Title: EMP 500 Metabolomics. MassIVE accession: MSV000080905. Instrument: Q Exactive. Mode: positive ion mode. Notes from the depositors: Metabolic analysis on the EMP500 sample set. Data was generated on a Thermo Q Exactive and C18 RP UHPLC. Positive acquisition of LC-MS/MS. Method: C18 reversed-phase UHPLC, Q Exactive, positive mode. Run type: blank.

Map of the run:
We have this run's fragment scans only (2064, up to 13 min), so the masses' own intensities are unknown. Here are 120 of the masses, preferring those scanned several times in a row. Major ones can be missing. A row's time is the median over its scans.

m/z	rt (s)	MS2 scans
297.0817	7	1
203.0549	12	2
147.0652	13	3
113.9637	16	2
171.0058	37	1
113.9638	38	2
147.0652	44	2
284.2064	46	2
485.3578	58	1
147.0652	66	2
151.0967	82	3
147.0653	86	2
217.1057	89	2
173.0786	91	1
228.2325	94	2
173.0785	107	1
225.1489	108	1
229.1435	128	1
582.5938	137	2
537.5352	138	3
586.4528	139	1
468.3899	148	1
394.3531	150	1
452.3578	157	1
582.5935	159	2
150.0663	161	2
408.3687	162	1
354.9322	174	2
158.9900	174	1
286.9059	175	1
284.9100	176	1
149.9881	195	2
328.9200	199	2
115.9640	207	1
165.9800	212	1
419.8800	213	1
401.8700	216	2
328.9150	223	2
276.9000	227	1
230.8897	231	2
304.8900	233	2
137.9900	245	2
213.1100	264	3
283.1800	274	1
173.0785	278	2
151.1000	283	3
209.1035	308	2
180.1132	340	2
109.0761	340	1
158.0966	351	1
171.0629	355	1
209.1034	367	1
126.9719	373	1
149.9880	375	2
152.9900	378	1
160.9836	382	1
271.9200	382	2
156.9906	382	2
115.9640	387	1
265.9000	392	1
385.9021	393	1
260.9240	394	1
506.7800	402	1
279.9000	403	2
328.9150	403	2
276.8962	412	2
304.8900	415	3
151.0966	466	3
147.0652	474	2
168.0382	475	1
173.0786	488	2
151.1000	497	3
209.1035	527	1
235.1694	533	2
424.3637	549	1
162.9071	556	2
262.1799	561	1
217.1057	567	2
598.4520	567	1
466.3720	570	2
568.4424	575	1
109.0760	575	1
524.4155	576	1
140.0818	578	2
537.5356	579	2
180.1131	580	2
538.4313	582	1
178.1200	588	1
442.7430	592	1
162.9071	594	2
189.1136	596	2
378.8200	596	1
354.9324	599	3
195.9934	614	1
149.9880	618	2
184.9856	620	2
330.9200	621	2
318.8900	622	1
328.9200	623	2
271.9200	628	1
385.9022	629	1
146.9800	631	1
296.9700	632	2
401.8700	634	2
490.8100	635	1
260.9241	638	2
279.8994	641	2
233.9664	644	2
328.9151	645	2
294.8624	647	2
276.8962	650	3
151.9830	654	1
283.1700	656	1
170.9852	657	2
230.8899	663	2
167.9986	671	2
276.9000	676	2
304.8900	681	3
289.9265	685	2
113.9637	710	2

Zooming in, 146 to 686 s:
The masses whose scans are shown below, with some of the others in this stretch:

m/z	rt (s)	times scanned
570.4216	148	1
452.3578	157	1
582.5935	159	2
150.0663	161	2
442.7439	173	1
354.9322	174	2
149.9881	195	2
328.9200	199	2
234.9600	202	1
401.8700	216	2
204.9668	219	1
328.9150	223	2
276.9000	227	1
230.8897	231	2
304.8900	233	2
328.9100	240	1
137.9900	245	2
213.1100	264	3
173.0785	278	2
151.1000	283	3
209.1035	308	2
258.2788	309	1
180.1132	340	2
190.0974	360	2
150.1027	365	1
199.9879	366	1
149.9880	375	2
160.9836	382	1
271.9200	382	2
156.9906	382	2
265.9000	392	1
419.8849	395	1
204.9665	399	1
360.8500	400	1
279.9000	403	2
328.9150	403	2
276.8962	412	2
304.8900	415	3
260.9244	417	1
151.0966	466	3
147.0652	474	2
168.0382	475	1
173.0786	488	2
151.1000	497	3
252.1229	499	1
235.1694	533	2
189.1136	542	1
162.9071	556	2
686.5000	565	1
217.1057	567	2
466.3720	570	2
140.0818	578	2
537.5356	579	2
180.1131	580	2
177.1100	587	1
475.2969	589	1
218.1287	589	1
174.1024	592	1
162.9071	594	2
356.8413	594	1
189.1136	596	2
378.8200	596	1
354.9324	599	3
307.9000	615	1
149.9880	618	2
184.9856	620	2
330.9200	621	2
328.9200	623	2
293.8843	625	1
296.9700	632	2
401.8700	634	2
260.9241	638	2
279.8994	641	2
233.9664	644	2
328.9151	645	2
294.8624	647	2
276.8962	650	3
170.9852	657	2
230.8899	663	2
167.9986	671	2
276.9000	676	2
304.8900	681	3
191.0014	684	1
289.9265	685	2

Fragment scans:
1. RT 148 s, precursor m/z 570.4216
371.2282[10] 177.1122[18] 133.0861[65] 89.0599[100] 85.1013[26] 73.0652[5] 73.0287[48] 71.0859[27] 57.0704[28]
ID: Likely formula C28H56O10 ([M+NH4]+, ion C28H60NO10+).
Possible structures for C28H56O10 [M+NH4]+ (probability):
  CCCCCCCCCCCC(=O)OCCOCCOCCOCCOCCOCCOCCOCCO 25%
  not listed 75%
Fragment ions:
  57.0704: C4H9+
  71.0859: C5H11+
  73.0287: C3H5O2+
  73.0652: C4H9O+
  85.1013: C6H13+
  89.0599: C4H9O2+
  133.0861: C6H13O3+
  177.1122: C8H17O4+
  371.2282: C16H35O9+ (C12H25NO lost)

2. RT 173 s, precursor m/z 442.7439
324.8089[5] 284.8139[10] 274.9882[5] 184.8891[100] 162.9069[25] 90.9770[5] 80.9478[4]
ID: Reads as inorganic or metal-containing ion.

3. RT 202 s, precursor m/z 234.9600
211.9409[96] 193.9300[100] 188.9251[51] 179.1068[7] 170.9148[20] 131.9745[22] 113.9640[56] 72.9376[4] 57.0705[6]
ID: Reads as inorganic or metal-containing ion.

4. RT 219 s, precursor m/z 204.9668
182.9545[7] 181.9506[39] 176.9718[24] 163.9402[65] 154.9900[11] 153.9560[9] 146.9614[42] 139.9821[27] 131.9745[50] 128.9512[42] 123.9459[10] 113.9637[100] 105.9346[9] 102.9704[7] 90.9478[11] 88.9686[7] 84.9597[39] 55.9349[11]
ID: Reads as inorganic or metal-containing ion.

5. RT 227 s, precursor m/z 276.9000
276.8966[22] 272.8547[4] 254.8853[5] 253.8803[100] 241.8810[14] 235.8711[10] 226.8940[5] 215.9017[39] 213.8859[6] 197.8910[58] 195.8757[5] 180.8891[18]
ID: Reads as inorganic or metal-containing ion.

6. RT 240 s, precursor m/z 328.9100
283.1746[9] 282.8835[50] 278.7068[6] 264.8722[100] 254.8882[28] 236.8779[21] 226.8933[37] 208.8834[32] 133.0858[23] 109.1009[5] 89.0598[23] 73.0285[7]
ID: Reads as inorganic or metal-containing ion.

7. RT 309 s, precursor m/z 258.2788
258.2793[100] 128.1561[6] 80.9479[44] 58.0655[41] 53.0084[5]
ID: Ion formula probably C16H36NO+.

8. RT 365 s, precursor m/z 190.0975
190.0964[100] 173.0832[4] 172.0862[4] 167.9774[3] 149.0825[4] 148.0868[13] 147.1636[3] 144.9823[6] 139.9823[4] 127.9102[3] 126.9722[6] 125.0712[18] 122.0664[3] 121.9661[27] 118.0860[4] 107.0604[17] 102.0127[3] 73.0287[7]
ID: The ion is C10H12N3O+. A better scan would help confirm this.

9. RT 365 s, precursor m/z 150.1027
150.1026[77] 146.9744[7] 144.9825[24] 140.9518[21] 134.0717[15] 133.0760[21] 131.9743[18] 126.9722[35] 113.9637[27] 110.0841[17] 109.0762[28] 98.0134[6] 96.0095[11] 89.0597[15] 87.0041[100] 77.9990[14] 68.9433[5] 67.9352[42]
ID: Ion formula probably C8H12N3+. Another ion of the same compound would help confirm this. Much of the strong signal is not assigned to this ion.

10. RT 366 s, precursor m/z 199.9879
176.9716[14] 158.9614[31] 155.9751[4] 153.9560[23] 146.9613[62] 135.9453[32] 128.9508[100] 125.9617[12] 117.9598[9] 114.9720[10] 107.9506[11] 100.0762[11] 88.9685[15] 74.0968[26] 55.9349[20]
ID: Reads as inorganic or metal-containing ion.

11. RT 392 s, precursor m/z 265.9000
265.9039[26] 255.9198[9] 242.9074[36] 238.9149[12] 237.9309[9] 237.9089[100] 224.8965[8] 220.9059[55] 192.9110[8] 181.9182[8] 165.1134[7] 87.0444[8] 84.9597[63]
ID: Reads as inorganic or metal-containing ion.

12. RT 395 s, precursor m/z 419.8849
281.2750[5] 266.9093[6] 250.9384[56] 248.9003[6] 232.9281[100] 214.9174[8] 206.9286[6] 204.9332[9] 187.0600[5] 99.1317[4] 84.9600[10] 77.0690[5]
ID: Reads as inorganic or metal-containing ion.

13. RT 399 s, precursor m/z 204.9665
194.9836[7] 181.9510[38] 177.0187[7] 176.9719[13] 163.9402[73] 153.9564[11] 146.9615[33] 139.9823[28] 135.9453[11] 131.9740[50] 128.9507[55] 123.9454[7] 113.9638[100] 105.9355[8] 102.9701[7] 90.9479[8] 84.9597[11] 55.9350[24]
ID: Reads as inorganic or metal-containing ion.

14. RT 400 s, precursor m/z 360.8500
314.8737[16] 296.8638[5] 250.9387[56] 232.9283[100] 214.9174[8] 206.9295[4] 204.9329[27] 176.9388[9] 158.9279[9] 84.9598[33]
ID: Reads as inorganic or metal-containing ion.

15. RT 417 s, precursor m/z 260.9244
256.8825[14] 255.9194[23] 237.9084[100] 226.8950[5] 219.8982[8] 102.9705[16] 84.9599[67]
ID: Reads as inorganic or metal-containing ion.

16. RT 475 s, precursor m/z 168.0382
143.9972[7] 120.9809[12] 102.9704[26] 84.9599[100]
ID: Reads as inorganic or metal-containing ion.

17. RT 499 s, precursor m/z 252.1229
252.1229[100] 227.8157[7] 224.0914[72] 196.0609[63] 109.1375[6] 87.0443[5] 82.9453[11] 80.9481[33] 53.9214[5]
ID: [M+H]+ of C13H17NO4; a weak lead is CCOC(=O)c1cc(C(=O)OCC)c(C)nc1C or something close to it. Class: Pyridines and derivatives.
Possible structures (probability):
  CCOC(=O)c1cc(C(=O)OCC)c(C)nc1C as [M+H]+ 38%
  diethyl 1-ethylpyridin-1-ium-3,5-dicarboxylate, CCOC(=O)c1cc(C(=O)OCC)c[n+](CC)c1 as [M]+ 6%
  not listed 56%
Fragment ions:
  87.0443: C4H7O2+ (C9H11NO2 lost)
  196.0609: C9H10NO4+ (C4H8 lost)
  224.0914: C11H14NO4+ (C2H4 lost)
  252.1229: C13H18NO4+ precursor

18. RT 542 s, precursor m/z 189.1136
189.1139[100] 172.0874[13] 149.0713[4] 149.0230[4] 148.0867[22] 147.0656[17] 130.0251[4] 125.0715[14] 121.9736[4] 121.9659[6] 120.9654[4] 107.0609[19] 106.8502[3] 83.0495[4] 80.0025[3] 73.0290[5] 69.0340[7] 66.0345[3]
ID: The ion is C10H13N4+.

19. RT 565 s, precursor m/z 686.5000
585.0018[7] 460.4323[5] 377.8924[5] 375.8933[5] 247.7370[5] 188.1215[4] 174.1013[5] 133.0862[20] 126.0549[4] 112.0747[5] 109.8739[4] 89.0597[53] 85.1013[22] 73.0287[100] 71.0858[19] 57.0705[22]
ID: Small ions: 133.0862 C6H13O3+, 89.0597 C4H9O2+, 85.1013 C6H13+, 73.0287 C3H5O2+, 71.0858 C5H11+. Formula: undetermined. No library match.

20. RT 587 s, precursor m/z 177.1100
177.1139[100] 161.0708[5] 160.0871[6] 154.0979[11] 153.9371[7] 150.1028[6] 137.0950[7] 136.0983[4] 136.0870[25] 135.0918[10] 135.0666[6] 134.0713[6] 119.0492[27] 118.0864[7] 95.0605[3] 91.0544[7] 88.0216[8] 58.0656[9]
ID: Small ions: 118.0864 C5H12NO2+, 95.0605 C5H7N2+, 58.0656 C3H8N+. Formula: undetermined. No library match.

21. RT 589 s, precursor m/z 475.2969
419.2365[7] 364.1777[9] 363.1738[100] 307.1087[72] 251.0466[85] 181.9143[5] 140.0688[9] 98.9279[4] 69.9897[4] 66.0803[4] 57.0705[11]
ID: Likely formula C28H43O4P ([M+H]+, ion C28H44O4P+). Class: Organic phosphoric acids and derivatives.
Possible structures for C28H43O4P [M+H]+ (probability):
  bis(2,4-ditert-butylphenyl) hydrogen phosphate, CC(C)(C)c1ccc(OP(=O)(O)Oc2ccc(C(C)(C)C)cc2C(C)(C)C)c(C(C)(C)C)c1 35%
  not listed 65%
Fragment ions:
  57.0705: C4H9+
  251.0466: C12H12O4P+
  307.1087: C16H20O4P+ (C12H24 lost)

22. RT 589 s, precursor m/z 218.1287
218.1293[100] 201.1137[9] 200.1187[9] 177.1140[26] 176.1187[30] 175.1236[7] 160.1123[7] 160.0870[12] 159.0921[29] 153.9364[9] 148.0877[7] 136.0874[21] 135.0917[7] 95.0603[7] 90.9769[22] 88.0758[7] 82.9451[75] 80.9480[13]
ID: Neutral losses: H2O to 200.1187, C2H2O to 176.1187. Small ions: 160.1123 C11H14N+, 160.0870 C9H10N3+, 159.0921 C10H11N2+, 136.0874 C7H10N3+, 135.0917 C8H11N2+, 95.0603 C5H7N2+. Formula: undetermined. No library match.

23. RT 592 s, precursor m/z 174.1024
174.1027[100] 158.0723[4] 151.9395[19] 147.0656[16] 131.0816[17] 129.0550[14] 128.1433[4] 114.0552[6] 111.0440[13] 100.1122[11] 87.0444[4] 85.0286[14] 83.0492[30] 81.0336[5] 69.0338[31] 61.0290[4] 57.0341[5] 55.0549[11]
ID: Formula: undetermined. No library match.

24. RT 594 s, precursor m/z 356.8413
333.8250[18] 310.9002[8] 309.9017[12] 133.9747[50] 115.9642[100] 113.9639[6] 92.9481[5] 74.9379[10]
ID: Reads as inorganic or metal-containing ion.

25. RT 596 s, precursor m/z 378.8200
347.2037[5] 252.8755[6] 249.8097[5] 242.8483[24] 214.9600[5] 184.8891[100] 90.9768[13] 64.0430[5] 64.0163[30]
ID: Reads as inorganic or metal-containing ion.

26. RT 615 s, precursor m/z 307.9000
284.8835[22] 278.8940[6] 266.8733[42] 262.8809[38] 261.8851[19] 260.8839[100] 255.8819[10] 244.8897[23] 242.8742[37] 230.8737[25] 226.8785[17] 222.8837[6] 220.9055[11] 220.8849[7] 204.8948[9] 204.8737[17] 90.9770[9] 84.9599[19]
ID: Reads as inorganic or metal-containing ion.

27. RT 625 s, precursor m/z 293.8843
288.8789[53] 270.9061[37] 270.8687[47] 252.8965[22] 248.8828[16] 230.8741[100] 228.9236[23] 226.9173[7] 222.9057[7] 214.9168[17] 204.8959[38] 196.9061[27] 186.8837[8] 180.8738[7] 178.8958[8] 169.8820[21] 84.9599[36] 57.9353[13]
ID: Reads as inorganic or metal-containing ion.

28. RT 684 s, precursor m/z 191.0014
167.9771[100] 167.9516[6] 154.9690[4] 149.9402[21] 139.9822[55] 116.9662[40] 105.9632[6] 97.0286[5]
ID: Reads as inorganic or metal-containing ion.

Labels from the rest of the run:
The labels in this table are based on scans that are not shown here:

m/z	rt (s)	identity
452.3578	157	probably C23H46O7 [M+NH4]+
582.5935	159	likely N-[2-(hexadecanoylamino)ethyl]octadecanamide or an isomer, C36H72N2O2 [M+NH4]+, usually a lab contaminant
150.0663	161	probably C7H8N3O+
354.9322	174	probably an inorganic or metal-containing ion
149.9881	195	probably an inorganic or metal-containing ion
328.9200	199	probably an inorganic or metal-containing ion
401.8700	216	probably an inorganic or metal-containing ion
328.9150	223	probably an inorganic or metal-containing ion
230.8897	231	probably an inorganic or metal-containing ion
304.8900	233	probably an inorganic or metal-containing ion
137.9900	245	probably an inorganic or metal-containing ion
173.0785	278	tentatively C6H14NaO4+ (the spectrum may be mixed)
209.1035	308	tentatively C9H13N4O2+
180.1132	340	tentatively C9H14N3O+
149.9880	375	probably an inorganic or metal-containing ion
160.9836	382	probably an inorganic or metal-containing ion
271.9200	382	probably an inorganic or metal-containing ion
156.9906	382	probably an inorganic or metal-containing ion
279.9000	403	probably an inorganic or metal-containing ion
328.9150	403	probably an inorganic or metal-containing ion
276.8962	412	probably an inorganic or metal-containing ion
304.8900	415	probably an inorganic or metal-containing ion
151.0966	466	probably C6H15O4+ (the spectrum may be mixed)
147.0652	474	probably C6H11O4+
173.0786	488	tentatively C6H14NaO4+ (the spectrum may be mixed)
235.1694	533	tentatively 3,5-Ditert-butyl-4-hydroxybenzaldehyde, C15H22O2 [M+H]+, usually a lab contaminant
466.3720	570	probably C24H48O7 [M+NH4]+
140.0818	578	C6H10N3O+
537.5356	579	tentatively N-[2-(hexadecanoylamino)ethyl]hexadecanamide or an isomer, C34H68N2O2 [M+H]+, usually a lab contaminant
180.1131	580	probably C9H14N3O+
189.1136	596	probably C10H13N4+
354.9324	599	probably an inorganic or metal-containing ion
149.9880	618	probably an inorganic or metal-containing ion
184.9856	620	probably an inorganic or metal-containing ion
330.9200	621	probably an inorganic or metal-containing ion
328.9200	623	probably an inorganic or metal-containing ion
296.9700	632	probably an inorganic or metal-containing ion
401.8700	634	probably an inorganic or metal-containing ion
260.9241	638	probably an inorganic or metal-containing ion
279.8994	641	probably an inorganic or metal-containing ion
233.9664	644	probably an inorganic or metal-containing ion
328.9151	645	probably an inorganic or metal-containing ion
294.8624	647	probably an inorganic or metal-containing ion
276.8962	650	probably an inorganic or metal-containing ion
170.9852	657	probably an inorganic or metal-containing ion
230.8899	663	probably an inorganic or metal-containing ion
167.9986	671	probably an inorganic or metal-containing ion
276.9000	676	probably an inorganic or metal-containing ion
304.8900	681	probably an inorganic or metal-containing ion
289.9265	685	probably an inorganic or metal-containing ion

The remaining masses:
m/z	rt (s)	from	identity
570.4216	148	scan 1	probably C28H56O10 [M+NH4]+
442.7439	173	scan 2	probably an inorganic or metal-containing ion
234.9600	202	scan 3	probably an inorganic or metal-containing ion
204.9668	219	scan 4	probably an inorganic or metal-containing ion
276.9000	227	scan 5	probably an inorganic or metal-containing ion
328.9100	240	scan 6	probably an inorganic or metal-containing ion
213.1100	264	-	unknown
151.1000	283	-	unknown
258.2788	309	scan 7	tentatively C16H36NO+
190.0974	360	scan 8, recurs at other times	probably C10H12N3O+ (perhaps background, or a peak's tail)
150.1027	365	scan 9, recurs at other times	tentatively C8H12N3+ (the spectrum may be mixed) (perhaps background, or a peak's tail)
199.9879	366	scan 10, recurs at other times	probably an inorganic or metal-containing ion (perhaps background, or a peak's tail)
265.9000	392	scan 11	probably an inorganic or metal-containing ion
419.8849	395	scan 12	probably an inorganic or metal-containing ion
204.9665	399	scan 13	probably an inorganic or metal-containing ion
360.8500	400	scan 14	probably an inorganic or metal-containing ion
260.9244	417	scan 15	probably an inorganic or metal-containing ion
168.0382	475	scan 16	probably an inorganic or metal-containing ion
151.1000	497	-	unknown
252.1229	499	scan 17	tentatively CCOC(=O)c1cc(C(=O)OCC)c(C)nc1C or an isomer, C13H17NO4 [M+H]+
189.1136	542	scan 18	probably C10H13N4+
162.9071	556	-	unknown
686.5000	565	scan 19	unknown
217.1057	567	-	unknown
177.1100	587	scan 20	unknown
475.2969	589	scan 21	probably C28H43O4P [M+H]+
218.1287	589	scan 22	unknown
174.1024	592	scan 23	unknown
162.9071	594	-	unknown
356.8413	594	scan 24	probably an inorganic or metal-containing ion
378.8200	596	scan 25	probably an inorganic or metal-containing ion
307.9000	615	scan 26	probably an inorganic or metal-containing ion
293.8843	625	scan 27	probably an inorganic or metal-containing ion
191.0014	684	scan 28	probably an inorganic or metal-containing ion